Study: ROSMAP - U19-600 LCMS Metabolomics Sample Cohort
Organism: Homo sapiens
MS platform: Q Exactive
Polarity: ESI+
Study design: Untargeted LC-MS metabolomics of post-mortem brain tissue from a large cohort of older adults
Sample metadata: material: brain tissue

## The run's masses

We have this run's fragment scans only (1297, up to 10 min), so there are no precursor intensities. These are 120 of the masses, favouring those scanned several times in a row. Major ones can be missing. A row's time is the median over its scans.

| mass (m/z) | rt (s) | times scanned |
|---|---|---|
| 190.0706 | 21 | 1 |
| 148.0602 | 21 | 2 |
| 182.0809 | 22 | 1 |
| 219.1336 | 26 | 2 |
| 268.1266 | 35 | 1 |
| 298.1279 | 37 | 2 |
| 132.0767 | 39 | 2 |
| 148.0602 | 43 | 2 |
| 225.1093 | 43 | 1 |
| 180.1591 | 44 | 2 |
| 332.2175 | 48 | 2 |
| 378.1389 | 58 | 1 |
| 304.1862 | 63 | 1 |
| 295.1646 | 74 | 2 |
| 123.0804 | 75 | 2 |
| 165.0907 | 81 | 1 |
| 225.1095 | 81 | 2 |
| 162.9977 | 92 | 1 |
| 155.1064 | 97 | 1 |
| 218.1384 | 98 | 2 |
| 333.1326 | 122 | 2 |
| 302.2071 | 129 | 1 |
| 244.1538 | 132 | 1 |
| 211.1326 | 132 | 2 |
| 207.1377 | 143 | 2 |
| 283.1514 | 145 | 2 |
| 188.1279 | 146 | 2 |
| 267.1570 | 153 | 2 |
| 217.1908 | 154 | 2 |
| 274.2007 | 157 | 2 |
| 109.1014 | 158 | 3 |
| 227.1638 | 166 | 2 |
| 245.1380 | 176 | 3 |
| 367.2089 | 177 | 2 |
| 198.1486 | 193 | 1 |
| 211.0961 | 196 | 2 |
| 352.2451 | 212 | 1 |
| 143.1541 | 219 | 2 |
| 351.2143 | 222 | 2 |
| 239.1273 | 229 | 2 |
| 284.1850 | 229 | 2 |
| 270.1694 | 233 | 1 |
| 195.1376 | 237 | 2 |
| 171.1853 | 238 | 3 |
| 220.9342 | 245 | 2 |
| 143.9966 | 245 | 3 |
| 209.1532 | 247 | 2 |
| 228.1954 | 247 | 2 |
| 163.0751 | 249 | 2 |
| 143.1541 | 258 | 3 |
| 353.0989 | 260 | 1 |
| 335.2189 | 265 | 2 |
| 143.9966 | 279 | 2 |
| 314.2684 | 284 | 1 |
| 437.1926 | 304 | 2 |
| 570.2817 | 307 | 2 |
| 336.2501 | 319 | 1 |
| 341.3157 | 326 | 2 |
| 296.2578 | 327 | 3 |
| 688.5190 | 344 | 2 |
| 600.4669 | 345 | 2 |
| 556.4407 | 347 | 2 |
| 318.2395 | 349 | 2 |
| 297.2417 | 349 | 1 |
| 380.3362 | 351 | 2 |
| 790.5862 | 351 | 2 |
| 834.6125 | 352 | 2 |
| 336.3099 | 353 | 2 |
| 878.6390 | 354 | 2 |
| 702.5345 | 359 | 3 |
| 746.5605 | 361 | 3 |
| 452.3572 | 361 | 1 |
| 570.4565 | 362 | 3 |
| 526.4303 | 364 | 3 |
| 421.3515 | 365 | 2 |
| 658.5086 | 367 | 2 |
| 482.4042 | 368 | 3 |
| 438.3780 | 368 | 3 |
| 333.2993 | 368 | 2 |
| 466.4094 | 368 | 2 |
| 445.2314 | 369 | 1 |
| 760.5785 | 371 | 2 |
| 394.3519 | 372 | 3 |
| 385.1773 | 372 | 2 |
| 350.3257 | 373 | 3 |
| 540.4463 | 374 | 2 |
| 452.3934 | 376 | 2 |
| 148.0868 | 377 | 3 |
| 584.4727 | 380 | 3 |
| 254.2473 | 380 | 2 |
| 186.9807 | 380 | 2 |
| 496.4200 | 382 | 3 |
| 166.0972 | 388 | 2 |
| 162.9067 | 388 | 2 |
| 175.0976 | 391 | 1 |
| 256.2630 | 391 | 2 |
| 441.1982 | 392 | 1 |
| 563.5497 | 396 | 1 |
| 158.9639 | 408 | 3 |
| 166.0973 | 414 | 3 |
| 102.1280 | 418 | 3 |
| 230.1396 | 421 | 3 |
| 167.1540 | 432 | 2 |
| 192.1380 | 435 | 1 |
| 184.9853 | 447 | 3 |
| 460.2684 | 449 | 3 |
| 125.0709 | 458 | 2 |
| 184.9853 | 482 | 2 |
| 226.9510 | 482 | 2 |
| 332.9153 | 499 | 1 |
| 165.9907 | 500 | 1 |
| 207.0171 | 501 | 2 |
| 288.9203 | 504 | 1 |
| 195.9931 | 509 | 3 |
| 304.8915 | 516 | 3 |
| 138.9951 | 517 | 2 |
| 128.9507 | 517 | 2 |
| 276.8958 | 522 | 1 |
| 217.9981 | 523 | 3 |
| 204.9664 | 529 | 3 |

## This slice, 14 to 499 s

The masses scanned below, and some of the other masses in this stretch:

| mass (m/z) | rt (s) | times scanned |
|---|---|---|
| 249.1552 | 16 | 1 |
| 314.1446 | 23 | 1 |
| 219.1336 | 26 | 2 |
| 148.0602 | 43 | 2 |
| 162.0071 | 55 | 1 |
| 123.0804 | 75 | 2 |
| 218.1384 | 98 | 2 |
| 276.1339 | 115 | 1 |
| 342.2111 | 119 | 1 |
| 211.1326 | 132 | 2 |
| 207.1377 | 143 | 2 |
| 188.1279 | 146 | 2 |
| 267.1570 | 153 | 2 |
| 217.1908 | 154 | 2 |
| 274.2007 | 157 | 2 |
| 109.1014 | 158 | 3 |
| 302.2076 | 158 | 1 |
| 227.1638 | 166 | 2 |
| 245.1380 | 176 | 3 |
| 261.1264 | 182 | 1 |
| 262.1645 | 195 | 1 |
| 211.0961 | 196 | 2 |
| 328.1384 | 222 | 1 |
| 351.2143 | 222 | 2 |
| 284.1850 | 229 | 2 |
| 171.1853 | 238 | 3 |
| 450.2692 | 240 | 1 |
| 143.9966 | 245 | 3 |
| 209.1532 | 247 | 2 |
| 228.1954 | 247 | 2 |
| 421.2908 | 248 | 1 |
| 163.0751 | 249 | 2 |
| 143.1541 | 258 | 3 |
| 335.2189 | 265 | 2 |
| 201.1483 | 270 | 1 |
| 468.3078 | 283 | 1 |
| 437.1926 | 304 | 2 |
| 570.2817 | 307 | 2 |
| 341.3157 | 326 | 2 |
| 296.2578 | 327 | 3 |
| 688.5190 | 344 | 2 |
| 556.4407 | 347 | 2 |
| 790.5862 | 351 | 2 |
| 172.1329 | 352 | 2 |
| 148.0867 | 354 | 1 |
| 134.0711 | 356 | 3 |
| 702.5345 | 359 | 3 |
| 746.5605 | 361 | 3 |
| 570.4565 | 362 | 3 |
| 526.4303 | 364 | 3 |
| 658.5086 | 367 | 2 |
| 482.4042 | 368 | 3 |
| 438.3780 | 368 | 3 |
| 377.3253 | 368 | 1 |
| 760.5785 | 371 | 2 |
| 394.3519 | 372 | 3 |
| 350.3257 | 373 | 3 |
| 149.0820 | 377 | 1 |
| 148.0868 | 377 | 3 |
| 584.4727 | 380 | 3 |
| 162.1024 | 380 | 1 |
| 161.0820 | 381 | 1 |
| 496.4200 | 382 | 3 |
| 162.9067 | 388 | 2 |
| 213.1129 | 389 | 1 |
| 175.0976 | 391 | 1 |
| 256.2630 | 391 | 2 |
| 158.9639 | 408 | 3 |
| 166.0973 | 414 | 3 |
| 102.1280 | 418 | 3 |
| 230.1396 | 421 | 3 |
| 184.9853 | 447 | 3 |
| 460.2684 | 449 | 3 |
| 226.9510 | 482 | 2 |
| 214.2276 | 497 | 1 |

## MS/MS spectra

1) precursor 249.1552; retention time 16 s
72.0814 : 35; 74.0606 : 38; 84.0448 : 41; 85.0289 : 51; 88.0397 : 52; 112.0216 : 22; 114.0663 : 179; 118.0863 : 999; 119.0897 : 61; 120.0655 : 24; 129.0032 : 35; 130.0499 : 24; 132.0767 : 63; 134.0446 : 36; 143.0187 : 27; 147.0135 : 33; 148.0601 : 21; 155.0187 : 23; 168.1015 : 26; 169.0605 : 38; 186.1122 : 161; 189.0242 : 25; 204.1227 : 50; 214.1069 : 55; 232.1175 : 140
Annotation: Ion formula probably C9H21N4O4+. Another ion of the same compound would help confirm this.
Peak assignments: m/z 84.0448 C4H6NO+ loss of C5H15N3O3; m/z 85.0289 C4H5O2+ loss of C5H16N4O2; m/z 88.0397 C3H6NO2+ loss of C6H15N3O2; m/z 114.0663 C4H8N3O+ loss of C5H13NO3; m/z 118.0863 C5H12NO2+ loss of C4H9N3O2; m/z 132.0767 C4H10N3O2+ loss of C5H11NO2

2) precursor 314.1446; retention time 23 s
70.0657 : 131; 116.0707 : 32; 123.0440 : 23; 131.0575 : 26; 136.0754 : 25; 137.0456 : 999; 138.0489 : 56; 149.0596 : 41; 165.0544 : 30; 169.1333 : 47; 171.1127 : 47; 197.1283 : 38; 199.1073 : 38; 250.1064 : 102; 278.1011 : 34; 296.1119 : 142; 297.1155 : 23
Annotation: Fragments with one fitting formula: 137.0456 C5H5N4O+. Candidate ion formulas, none certain: C12H20N5O5+ 0.26.

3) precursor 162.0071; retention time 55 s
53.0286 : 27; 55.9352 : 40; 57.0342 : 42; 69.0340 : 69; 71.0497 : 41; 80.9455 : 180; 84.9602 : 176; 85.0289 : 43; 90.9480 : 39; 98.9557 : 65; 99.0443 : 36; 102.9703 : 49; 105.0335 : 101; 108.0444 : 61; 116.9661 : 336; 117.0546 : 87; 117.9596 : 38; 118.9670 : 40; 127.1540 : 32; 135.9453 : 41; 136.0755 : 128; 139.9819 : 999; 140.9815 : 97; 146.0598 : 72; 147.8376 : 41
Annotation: Likely inorganic or metal-containing ion.

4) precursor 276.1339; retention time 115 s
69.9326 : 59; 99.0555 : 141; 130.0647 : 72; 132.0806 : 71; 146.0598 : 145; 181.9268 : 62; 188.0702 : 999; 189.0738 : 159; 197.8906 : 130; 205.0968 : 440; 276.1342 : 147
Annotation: Likely Alanyl-tryptophan, CC(N)C(=O)NC(Cc1c[nH]c2ccccc12)C(=O)O or a close isomer (C14H17N3O3, [M+H]+).
Peak assignments: m/z 99.0555 C4H7N2O+ loss of C10H11NO2; m/z 130.0647 C9H8N+ loss of C5H10N2O3; m/z 132.0806 C9H10N+ loss of C5H8N2O3; m/z 146.0598 C9H8NO+ loss of C5H10N2O2; m/z 188.0702 C11H10NO2+ loss of C3H8N2O; m/z 205.0968 C11H13N2O2+ loss of C3H5NO; m/z 276.1342 C14H18N3O3+ (precursor)

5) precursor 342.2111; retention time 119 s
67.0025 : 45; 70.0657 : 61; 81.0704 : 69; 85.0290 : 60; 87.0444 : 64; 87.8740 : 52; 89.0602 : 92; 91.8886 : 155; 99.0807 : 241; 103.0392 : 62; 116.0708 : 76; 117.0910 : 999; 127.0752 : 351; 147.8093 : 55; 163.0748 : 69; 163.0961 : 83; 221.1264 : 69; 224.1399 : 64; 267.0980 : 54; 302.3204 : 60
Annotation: Ion C14H32NO8+, likely [M+NH4]+ of C14H28O8; structure open.
Peak assignments: m/z 81.0704 C6H9+; m/z 85.0290 C4H5O2+; m/z 87.0444 C4H7O2+; m/z 89.0602 C4H9O2+; m/z 99.0807 C6H11O+; m/z 103.0392 C4H7O3+; m/z 117.0910 C6H13O2+; m/z 127.0752 C7H11O2+; m/z 163.0748 C10H11O2+; m/z 163.0961 C7H15O4+ loss of C7H17NO4

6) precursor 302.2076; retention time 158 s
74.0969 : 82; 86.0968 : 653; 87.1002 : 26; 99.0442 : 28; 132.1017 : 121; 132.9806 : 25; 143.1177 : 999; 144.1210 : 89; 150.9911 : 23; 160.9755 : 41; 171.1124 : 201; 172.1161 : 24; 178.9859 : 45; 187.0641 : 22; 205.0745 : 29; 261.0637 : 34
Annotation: Ion C14H28N3O4+, likely [M+H]+ of C14H27N3O4; structure open.
Peak assignments: m/z 74.0969 C4H12N+; m/z 86.0968 C5H12N+; m/z 132.1017 C6H14NO2+ loss of C8H14N2O2; m/z 143.1177 C7H15N2O+ loss of C7H13NO3; m/z 171.1124 C8H15N2O2+ loss of C6H13NO2

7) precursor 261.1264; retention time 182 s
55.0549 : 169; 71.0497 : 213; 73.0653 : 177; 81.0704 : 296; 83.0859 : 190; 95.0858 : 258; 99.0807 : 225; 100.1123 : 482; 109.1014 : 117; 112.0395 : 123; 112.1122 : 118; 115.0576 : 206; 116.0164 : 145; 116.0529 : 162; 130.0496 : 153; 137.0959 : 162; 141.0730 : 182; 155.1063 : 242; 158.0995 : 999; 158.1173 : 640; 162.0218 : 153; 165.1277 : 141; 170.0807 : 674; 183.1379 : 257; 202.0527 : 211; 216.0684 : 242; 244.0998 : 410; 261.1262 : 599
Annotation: Ion C11H21N2O3S+, likely [M+H]+ of C11H20N2O3S; structure open. Likely class: Carboxylic acids and derivatives.
Peak assignments: m/z 55.0549 C4H7+; m/z 71.0497 C4H7O+ loss of C7H14N2O2S; m/z 73.0653 C4H9O+ loss of C7H12N2O2S; m/z 81.0704 C6H9+ loss of C5H12N2O3S; m/z 83.0859 C6H11+ loss of C5H10N2O3S; m/z 95.0858 C7H11+ loss of C4H10N2O3S; m/z 99.0807 C6H11O+ loss of C5H10N2O2S; m/z 100.1123 C6H14N+ loss of C5H7NO3S; m/z 109.1014 C8H13+ loss of C3H8N2O3S; m/z 112.0395 C5H6NO2+ loss of C6H15NOS; m/z 112.1122 C7H14N+ loss of C4H7NO3S; m/z 115.0576 C6H11S+ loss of C5H10N2O3; m/z 116.0164 C4H6NOS+ loss of C7H15NO2; m/z 116.0529 C5H10NS+ loss of C6H11NO3; m/z 130.0496 C5H8NO3+ loss of C6H13NS; m/z 137.0959 C9H13O+ loss of C2H8N2O2S; m/z 141.0730 C8H13S+ loss of C3H8N2O3; m/z 155.1063 C9H15O2+ loss of C2H6N2OS; m/z 158.0995 C8H16NS+ loss of C3H5NO3; m/z 158.1173 C8H16NO2+ loss of C3H5NOS; m/z 162.0218 C5H8NO3S+ loss of C6H13N; m/z 165.1277 C11H17O+ loss of H4N2O2S; m/z 170.0807 C8H12NO3+ loss of C3H9NS; m/z 183.1379 C11H19O2+ loss of H2N2OS; m/z 202.0527 C8H12NO3S+ loss of C3H9N; m/z 216.0684 C9H14NO3S+ loss of C2H7N; m/z 244.0998 C11H18NO3S+ loss of NH3; m/z 261.1262 C11H21N2O3S+ (precursor)
Chance of each structure for C11H20N2O3S [M+H]+: 2-[(2-pentyl-1,3-thiazolidine-4-carbonyl)amino]acetic acid, CCCCCC1NC(C(=O)NCC(=O)O)CS1 0.48; other 0.52

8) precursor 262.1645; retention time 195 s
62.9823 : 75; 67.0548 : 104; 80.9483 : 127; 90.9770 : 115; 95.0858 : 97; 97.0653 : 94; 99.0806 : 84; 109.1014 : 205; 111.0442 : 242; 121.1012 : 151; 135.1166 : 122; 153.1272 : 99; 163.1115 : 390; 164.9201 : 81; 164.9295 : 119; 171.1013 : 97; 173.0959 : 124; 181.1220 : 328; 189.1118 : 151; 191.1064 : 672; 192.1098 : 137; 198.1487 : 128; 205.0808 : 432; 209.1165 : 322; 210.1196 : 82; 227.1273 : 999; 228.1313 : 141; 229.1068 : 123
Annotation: [M+NH4]+ of C12H20O5; a weak lead is 4-Oxododecanedioic acid, O=C(O)CCCCCCCC(=O)CCC(=O)O or something close to it.
Peak assignments: m/z 67.0548 C5H7+ loss of C7H17NO5; m/z 95.0858 C7H11+ loss of C5H13NO5; m/z 97.0653 C6H9O+ loss of C6H15NO4; m/z 99.0806 C6H11O+ loss of C6H13NO4; m/z 109.1014 C8H13+ loss of C4H11NO5; m/z 111.0442 C6H7O2+; m/z 121.1012 C9H13+; m/z 135.1166 C10H15+; m/z 153.1272 C10H17O+ loss of C2H7NO4; m/z 163.1115 C11H15O+; m/z 171.1013 C9H15O3+ loss of C3H9NO2; m/z 173.0959 C12H13O+; m/z 181.1220 C11H17O2+; m/z 189.1118 C9H17O4+ loss of C3H7NO; m/z 191.1064 C12H15O2+; m/z 198.1487 C11H20NO2+ loss of CH2O2 + H2O; m/z 209.1165 C12H17O3+ loss of 2 H2O + NH3; m/z 227.1273 C12H19O4+ loss of H2O + NH3
Chance of each structure for C12H20O5 [M+NH4]+: 4-Oxododecanedioic acid, O=C(O)CCCCCCCC(=O)CCC(=O)O 0.26; other 0.74

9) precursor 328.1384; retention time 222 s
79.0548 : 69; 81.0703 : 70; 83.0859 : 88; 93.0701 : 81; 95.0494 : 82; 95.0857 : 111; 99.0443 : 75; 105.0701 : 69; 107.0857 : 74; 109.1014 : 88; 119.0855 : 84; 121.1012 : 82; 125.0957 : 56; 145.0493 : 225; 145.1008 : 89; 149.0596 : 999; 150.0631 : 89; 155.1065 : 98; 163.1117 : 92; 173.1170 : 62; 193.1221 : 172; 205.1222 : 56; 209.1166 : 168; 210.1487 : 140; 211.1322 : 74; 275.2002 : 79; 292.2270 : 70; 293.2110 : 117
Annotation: Ion formula probably C15H22NO7+.
Peak assignments: m/z 79.0548 C6H7+; m/z 81.0703 C6H9+; m/z 83.0859 C6H11+; m/z 93.0701 C7H9+; m/z 95.0494 C6H7O+; m/z 95.0857 C7H11+; m/z 99.0443 C5H7O2+; m/z 105.0701 C8H9+; m/z 107.0857 C8H11+; m/z 109.1014 C8H13+; m/z 119.0855 C9H11+; m/z 121.1012 C9H13+; m/z 125.0957 C8H13O+; m/z 145.0493 C6H9O4+ loss of C9H13NO3; m/z 145.1008 C11H13+ loss of C4H9NO7; m/z 149.0596 C9H9O2+ loss of C6H13NO5; m/z 155.1065 C9H15O2+ loss of C6H7NO5; m/z 163.1117 C11H15O+ loss of C4H7NO6; m/z 173.1170 C9H17O3+ loss of C6H5NO4; m/z 193.1221 C12H17O2+ loss of C3H5NO5; m/z 205.1222 C13H17O2+ loss of C2H5NO5; m/z 209.1166 C12H17O3+ loss of C3H5NO4; m/z 210.1487 C12H20NO2+ loss of C3H2O5; m/z 211.1322 C12H19O3+ loss of C3H3NO4

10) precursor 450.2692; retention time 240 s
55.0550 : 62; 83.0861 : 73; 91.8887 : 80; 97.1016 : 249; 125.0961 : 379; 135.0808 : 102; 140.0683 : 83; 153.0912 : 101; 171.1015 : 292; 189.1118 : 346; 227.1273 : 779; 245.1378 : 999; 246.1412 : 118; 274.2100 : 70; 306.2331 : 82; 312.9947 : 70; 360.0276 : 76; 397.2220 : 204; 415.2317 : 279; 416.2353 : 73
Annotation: Ion formula probably C21H40NO9+.
Peak assignments: m/z 55.0550 C4H7+; m/z 83.0861 C6H11+; m/z 97.1016 C7H13+; m/z 125.0961 C8H13O+; m/z 135.0808 C9H11O+; m/z 153.0912 C9H13O2+; m/z 171.1015 C9H15O3+; m/z 189.1118 C9H17O4+; m/z 227.1273 C12H19O4+; m/z 245.1378 C12H21O5+; m/z 397.2220 C21H33O7+ loss of 2 H2O + NH3; m/z 415.2317 C21H35O8+ loss of H2O + NH3

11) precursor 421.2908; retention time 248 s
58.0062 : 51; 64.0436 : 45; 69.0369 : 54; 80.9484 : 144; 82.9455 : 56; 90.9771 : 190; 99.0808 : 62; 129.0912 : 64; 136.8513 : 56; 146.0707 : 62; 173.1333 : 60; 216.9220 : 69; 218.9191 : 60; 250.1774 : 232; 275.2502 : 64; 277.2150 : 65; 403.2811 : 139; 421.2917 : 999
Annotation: Mass differences fit H2O to 403.2811. Fragments with one fitting formula: 129.0912 C7H13O2+, 99.0808 C6H11O+.

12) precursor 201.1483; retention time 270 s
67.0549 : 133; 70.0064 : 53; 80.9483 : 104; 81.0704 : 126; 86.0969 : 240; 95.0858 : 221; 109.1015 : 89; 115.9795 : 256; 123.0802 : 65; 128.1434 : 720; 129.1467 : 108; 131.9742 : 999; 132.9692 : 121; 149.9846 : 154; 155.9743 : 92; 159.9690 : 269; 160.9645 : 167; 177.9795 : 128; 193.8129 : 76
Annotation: Fragments with one fitting formula: 128.1434 C8H18N+, 109.1015 C8H13+, 95.0858 C7H11+, 81.0704 C6H9+.

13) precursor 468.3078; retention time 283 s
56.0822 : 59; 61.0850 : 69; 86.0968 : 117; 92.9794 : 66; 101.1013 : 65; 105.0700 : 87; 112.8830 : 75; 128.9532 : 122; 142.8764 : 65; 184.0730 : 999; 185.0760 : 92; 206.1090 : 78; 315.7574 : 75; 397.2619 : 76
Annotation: The ion is C22H47NO7P+. Likely class: Glycerophospholipids. A better scan would help confirm this.
Peak assignments: m/z 86.0968 C5H12N+; m/z 105.0700 C8H9+; m/z 184.0730 C5H15NO4P+

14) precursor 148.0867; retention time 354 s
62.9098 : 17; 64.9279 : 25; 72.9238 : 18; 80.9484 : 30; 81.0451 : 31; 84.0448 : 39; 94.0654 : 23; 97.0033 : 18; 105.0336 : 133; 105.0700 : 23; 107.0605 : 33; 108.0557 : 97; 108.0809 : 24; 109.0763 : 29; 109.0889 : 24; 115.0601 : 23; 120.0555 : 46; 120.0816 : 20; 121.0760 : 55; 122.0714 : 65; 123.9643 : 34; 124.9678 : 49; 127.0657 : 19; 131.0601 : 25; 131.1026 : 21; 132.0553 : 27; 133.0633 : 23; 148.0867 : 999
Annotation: Ion C8H10N3+, likely [M+H]+ of C8H9N3; structure open.

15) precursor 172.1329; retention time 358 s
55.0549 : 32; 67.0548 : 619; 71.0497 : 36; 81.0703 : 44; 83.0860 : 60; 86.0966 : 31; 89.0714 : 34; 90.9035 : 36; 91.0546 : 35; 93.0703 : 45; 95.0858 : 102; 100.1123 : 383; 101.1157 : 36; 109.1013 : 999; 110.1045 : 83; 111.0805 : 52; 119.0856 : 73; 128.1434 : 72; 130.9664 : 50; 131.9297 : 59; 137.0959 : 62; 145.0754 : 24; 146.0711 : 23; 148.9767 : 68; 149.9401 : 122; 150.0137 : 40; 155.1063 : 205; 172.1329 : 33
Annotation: The ion is C9H18NO2+.
Peak assignments: m/z 67.0548 C5H7+ loss of C4H11NO2; m/z 81.0703 C6H9+ loss of C3H9NO2; m/z 83.0860 C6H11+ loss of C3H7NO2; m/z 93.0703 C7H9+; m/z 95.0858 C7H11+ loss of C2H7NO2; m/z 109.1013 C8H13+ loss of CH5NO2; m/z 111.0805 C7H11O+ loss of C2H7NO; m/z 119.0856 C9H11+ loss of 2 H2O + NH3; m/z 137.0959 C9H13O+ loss of H2O + NH3; m/z 155.1063 C9H15O2+ loss of NH3; m/z 172.1329 C9H18NO2+ (precursor)

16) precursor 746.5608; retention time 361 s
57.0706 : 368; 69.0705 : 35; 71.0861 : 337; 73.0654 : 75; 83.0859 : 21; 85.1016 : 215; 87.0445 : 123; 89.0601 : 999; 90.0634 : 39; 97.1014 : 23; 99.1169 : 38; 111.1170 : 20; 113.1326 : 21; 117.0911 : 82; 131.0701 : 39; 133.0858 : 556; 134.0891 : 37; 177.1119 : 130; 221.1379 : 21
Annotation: Ion C37H80NO13+, likely [M+NH4]+ of C37H76O13; structure open. Likely class: Organooxygen compounds.
Peak assignments: m/z 57.0706 C4H9+; m/z 71.0861 C5H11+; m/z 73.0654 C4H9O+; m/z 85.1016 C6H13+; m/z 87.0445 C4H7O2+; m/z 89.0601 C4H9O2+; m/z 117.0911 C6H13O2+; m/z 133.0858 C6H13O3+; m/z 177.1119 C8H17O4+

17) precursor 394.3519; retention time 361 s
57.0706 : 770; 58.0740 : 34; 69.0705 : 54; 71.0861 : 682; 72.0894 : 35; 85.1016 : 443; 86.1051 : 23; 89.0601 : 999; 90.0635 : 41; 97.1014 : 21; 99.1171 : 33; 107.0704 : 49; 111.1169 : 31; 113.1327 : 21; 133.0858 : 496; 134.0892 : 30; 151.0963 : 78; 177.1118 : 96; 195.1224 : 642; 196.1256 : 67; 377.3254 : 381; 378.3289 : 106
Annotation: Ion C21H48NO5+, likely [M+NH4]+ of C21H44O5; structure open. Likely class: Organooxygen compounds.
Peak assignments: m/z 57.0706 C4H9+; m/z 69.0705 C5H9+; m/z 71.0861 C5H11+; m/z 85.1016 C6H13+; m/z 107.0704 C4H11O3+; m/z 151.0963 C6H15O4+; m/z 195.1224 C8H19O5+ loss of C13H29N; m/z 377.3254 C21H45O5+ loss of NH3

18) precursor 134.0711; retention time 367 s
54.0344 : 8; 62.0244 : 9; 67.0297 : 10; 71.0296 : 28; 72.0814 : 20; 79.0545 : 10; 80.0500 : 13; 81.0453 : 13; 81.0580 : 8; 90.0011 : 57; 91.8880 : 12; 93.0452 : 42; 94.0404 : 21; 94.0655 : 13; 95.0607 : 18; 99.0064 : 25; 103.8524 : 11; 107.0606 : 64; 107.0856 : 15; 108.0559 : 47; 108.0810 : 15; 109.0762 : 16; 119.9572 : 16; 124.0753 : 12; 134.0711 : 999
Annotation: The ion is C7H8N3+.
Peak assignments: m/z 54.0344 C3H4N+ loss of C4H4N2; m/z 67.0297 C3H3N2+ loss of C4H5N; m/z 79.0545 C6H7+ loss of CHN3; m/z 80.0500 C5H6N+ loss of C2H2N2; m/z 81.0453 C4H5N2+ loss of C3H3N; m/z 93.0452 C5H5N2+ loss of C2H3N; m/z 94.0404 C4H4N3+ loss of C3H4; m/z 94.0655 C6H8N+ loss of CN2; m/z 95.0607 C5H7N2+ loss of C2HN; m/z 107.0606 C6H7N2+ loss of HCN; m/z 108.0559 C5H6N3+ loss of C2H2; m/z 134.0711 C7H8N3+ (precursor)

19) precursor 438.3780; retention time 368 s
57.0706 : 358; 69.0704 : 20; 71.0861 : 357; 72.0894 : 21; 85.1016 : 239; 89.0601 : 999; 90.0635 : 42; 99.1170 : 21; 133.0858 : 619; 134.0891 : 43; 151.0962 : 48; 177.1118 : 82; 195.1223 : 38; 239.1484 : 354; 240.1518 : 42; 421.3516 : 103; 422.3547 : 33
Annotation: Ion C23H52NO6+, likely [M+NH4]+ of C23H48O6; structure open. Likely class: Organooxygen compounds.
Peak assignments: m/z 57.0706 C4H9+; m/z 71.0861 C5H11+; m/z 85.1016 C6H13+; m/z 151.0962 C6H15O4+; m/z 239.1484 C10H23O6+ loss of C13H29N; m/z 421.3516 C23H49O6+ loss of NH3

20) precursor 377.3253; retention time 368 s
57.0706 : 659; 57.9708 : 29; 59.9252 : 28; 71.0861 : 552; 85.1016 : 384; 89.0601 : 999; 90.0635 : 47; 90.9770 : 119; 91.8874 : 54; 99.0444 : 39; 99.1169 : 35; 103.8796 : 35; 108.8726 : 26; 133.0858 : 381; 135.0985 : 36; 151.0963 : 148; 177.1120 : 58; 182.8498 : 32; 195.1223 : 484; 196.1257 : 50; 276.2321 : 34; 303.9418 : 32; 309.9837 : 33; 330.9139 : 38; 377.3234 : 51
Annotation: Appears at about the same time as scan 17, and together they fit one molecule, C21H44O5, as [M+NH4]+ there and [M+H]+ here. [M+H]+ of C21H44O5; a weak lead is 2-[2-[2-(2-tridecoxyethoxy)ethoxy]ethoxy]ethanol, CCCCCCCCCCCCCOCCOCCOCCOCCO or something close to it. Likely class: Organooxygen compounds.
Peak assignments: m/z 57.0706 C4H9+; m/z 71.0861 C5H11+; m/z 85.1016 C6H13+; m/z 151.0963 C6H15O4+; m/z 195.1223 C8H19O5+ loss of C13H26; m/z 377.3234 C21H45O5+ (precursor)

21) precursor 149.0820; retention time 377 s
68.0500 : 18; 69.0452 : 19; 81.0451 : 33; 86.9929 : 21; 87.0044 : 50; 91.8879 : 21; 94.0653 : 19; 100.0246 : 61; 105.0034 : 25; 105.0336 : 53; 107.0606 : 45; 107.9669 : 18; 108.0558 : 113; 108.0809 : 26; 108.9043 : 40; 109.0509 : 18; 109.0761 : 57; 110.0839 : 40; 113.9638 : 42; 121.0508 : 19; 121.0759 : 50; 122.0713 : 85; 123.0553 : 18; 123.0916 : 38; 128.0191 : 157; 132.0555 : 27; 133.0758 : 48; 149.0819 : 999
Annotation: Ion formula probably C7H9N4+.

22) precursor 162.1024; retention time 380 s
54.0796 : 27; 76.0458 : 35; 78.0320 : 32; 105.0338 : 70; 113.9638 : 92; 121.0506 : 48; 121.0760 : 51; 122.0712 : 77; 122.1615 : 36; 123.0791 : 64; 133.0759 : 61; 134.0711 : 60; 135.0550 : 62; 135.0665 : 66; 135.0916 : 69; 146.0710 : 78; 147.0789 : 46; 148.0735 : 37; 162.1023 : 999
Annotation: Ion formula probably C9H12N3+. This spectrum alone may not be enough to confirm it.
Peak assignments: m/z 121.0760 C7H9N2+ loss of C2H3N; m/z 122.0712 C6H8N3+ loss of C3H4; m/z 123.0791 C6H9N3+•; m/z 133.0759 C8H9N2+ loss of CH3N; m/z 134.0711 C7H8N3+ loss of C2H4; m/z 135.0916 C8H11N2+ loss of HCN; m/z 146.0710 C8H8N3+ loss of CH4; m/z 147.0789 C8H9N3+•; m/z 162.1023 C9H12N3+ (precursor)

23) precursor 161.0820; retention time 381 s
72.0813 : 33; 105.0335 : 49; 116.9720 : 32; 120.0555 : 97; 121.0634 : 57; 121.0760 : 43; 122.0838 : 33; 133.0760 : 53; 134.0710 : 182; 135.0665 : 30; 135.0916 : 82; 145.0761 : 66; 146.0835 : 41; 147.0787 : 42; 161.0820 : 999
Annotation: The ion is C8H9N4+.

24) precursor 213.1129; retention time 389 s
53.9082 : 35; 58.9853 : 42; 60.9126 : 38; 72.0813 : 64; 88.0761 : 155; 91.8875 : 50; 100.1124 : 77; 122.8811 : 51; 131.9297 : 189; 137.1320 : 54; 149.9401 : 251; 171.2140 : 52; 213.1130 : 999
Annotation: Ion formula probably C12H13N4+. Another ion of the same compound would help confirm this.

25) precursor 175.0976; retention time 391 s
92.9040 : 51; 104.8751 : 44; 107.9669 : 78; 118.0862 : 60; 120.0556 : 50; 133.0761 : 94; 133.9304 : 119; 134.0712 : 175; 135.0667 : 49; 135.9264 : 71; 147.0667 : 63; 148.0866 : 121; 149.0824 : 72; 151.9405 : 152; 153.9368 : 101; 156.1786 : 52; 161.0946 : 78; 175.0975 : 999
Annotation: Ion formula probably C9H11N4+.

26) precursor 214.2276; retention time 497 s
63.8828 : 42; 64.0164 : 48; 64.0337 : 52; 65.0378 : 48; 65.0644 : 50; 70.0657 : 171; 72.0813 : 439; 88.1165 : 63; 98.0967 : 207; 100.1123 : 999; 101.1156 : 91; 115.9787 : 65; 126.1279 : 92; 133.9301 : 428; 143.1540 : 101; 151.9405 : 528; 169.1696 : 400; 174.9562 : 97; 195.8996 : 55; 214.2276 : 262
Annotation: Ion formula probably C12H28N3+.
Peak assignments: m/z 65.0378 C5H5+; m/z 70.0657 C4H8N+ loss of C8H20N2; m/z 72.0813 C4H10N+ loss of C8H18N2; m/z 98.0967 C6H12N+ loss of C6H16N2; m/z 100.1123 C6H14N+ loss of C6H14N2; m/z 126.1279 C8H16N+ loss of C4H12N2; m/z 143.1540 C8H19N2+ loss of C4H9N; m/z 169.1696 C10H21N2+ loss of C2H7N; m/z 214.2276 C12H28N3+ (precursor)

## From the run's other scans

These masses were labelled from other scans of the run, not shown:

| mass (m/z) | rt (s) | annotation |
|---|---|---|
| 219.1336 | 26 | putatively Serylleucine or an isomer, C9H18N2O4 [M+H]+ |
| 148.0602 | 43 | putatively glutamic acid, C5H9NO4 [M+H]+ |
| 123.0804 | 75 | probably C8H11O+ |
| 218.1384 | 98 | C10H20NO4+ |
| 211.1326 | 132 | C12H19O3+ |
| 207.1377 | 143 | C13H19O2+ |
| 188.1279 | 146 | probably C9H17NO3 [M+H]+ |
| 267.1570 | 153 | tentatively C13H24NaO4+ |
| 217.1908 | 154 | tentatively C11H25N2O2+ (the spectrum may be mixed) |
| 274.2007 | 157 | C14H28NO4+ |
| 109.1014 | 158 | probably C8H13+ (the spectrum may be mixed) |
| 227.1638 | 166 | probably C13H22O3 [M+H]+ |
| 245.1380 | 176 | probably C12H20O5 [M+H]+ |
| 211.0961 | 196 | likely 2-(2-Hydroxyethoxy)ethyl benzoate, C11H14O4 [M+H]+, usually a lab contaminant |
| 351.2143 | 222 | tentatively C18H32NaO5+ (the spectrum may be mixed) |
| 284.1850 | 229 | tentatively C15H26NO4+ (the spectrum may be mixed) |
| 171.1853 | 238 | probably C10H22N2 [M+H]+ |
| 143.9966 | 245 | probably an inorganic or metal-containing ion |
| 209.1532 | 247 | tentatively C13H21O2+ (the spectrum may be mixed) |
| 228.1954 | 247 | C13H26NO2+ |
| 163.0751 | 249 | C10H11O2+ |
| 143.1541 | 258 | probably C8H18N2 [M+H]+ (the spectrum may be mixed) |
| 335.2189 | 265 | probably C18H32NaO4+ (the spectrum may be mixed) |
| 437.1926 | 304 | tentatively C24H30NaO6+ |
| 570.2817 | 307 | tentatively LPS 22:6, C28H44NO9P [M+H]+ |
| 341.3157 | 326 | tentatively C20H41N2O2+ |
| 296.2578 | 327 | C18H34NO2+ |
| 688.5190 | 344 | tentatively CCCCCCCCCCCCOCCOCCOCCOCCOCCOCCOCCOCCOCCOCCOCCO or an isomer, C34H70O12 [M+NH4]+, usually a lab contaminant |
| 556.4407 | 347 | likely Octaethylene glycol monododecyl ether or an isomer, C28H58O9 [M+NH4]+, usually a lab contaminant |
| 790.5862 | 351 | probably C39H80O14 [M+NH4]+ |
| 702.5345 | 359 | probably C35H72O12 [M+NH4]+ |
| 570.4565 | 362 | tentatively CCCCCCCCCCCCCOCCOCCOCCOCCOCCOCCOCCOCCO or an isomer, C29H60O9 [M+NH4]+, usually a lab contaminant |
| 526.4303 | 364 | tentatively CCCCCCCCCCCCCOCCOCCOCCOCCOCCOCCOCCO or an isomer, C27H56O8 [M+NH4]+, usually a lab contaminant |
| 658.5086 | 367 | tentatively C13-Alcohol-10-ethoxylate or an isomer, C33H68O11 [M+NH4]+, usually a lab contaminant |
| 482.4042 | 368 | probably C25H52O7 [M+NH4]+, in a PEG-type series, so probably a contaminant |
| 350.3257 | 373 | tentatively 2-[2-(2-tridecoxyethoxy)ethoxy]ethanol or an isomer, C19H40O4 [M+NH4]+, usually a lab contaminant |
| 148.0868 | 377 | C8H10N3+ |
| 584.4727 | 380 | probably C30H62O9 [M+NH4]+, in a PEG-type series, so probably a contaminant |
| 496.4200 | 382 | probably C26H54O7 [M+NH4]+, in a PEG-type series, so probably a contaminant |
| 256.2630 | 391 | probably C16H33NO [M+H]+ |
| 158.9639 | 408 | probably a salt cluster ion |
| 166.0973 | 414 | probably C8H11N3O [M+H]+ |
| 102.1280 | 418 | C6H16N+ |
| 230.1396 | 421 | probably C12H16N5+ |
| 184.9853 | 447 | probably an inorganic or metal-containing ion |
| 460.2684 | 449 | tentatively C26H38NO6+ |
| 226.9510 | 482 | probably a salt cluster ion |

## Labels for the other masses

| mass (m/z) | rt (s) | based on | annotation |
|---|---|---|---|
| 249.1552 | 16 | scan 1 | tentatively C9H21N4O4+ |
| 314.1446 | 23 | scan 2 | not assigned |
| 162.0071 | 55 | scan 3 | probably an inorganic or metal-containing ion |
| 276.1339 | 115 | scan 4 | likely Alanyl-tryptophan or an isomer, C14H17N3O3 [M+H]+ |
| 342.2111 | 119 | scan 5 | probably C14H28O8 [M+NH4]+ |
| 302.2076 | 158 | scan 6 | probably C14H27N3O4 [M+H]+ |
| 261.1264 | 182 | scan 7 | probably C11H20N2O3S [M+H]+ |
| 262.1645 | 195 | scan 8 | tentatively 4-Oxododecanedioic acid or an isomer, C12H20O5 [M+NH4]+ |
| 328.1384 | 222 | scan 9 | tentatively C15H22NO7+ |
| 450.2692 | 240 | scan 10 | tentatively C21H40NO9+ |
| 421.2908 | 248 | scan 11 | not assigned |
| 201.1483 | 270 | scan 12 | not assigned |
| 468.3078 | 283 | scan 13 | probably C22H47NO7P+ |
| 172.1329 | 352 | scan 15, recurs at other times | C9H18NO2+ (perhaps background, or a peak's tail) |
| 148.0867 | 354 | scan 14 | probably C8H9N3 [M+H]+ |
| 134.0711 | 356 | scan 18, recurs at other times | C7H8N3+ (perhaps background, or a peak's tail) |
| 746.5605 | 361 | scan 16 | probably C37H76O13 [M+NH4]+ |
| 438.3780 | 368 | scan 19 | probably C23H48O6 [M+NH4]+, in a PEG-type series, so probably a contaminant |
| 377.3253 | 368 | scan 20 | tentatively 2-[2-[2-(2-tridecoxyethoxy)ethoxy]ethoxy]ethanol or an isomer, C21H44O5 [M+H]+, usually a lab contaminant |
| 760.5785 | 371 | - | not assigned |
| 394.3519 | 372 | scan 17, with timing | probably [M+NH4]+ of the molecule that gives 377.3253 (C21H44O5), usually a lab contaminant |
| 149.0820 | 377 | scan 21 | tentatively C7H9N4+ |
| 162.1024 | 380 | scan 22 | tentatively C9H12N3+ |
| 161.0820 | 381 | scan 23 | probably C8H9N4+ |
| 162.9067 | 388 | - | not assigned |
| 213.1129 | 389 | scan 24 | tentatively C12H13N4+ |
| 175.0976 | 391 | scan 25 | tentatively C9H11N4+ |
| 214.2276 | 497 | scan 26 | tentatively C12H28N3+ |

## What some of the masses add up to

- At 368 s, 2 masses probably come from one molecule, tentatively 2-[2-[2-(2-tridecoxyethoxy)ethoxy]ethoxy]ethanol or an isomer (C21H44O5), usually a lab contaminant: 377.3253 [M+H]+ and 394.3519 [M+NH4]+.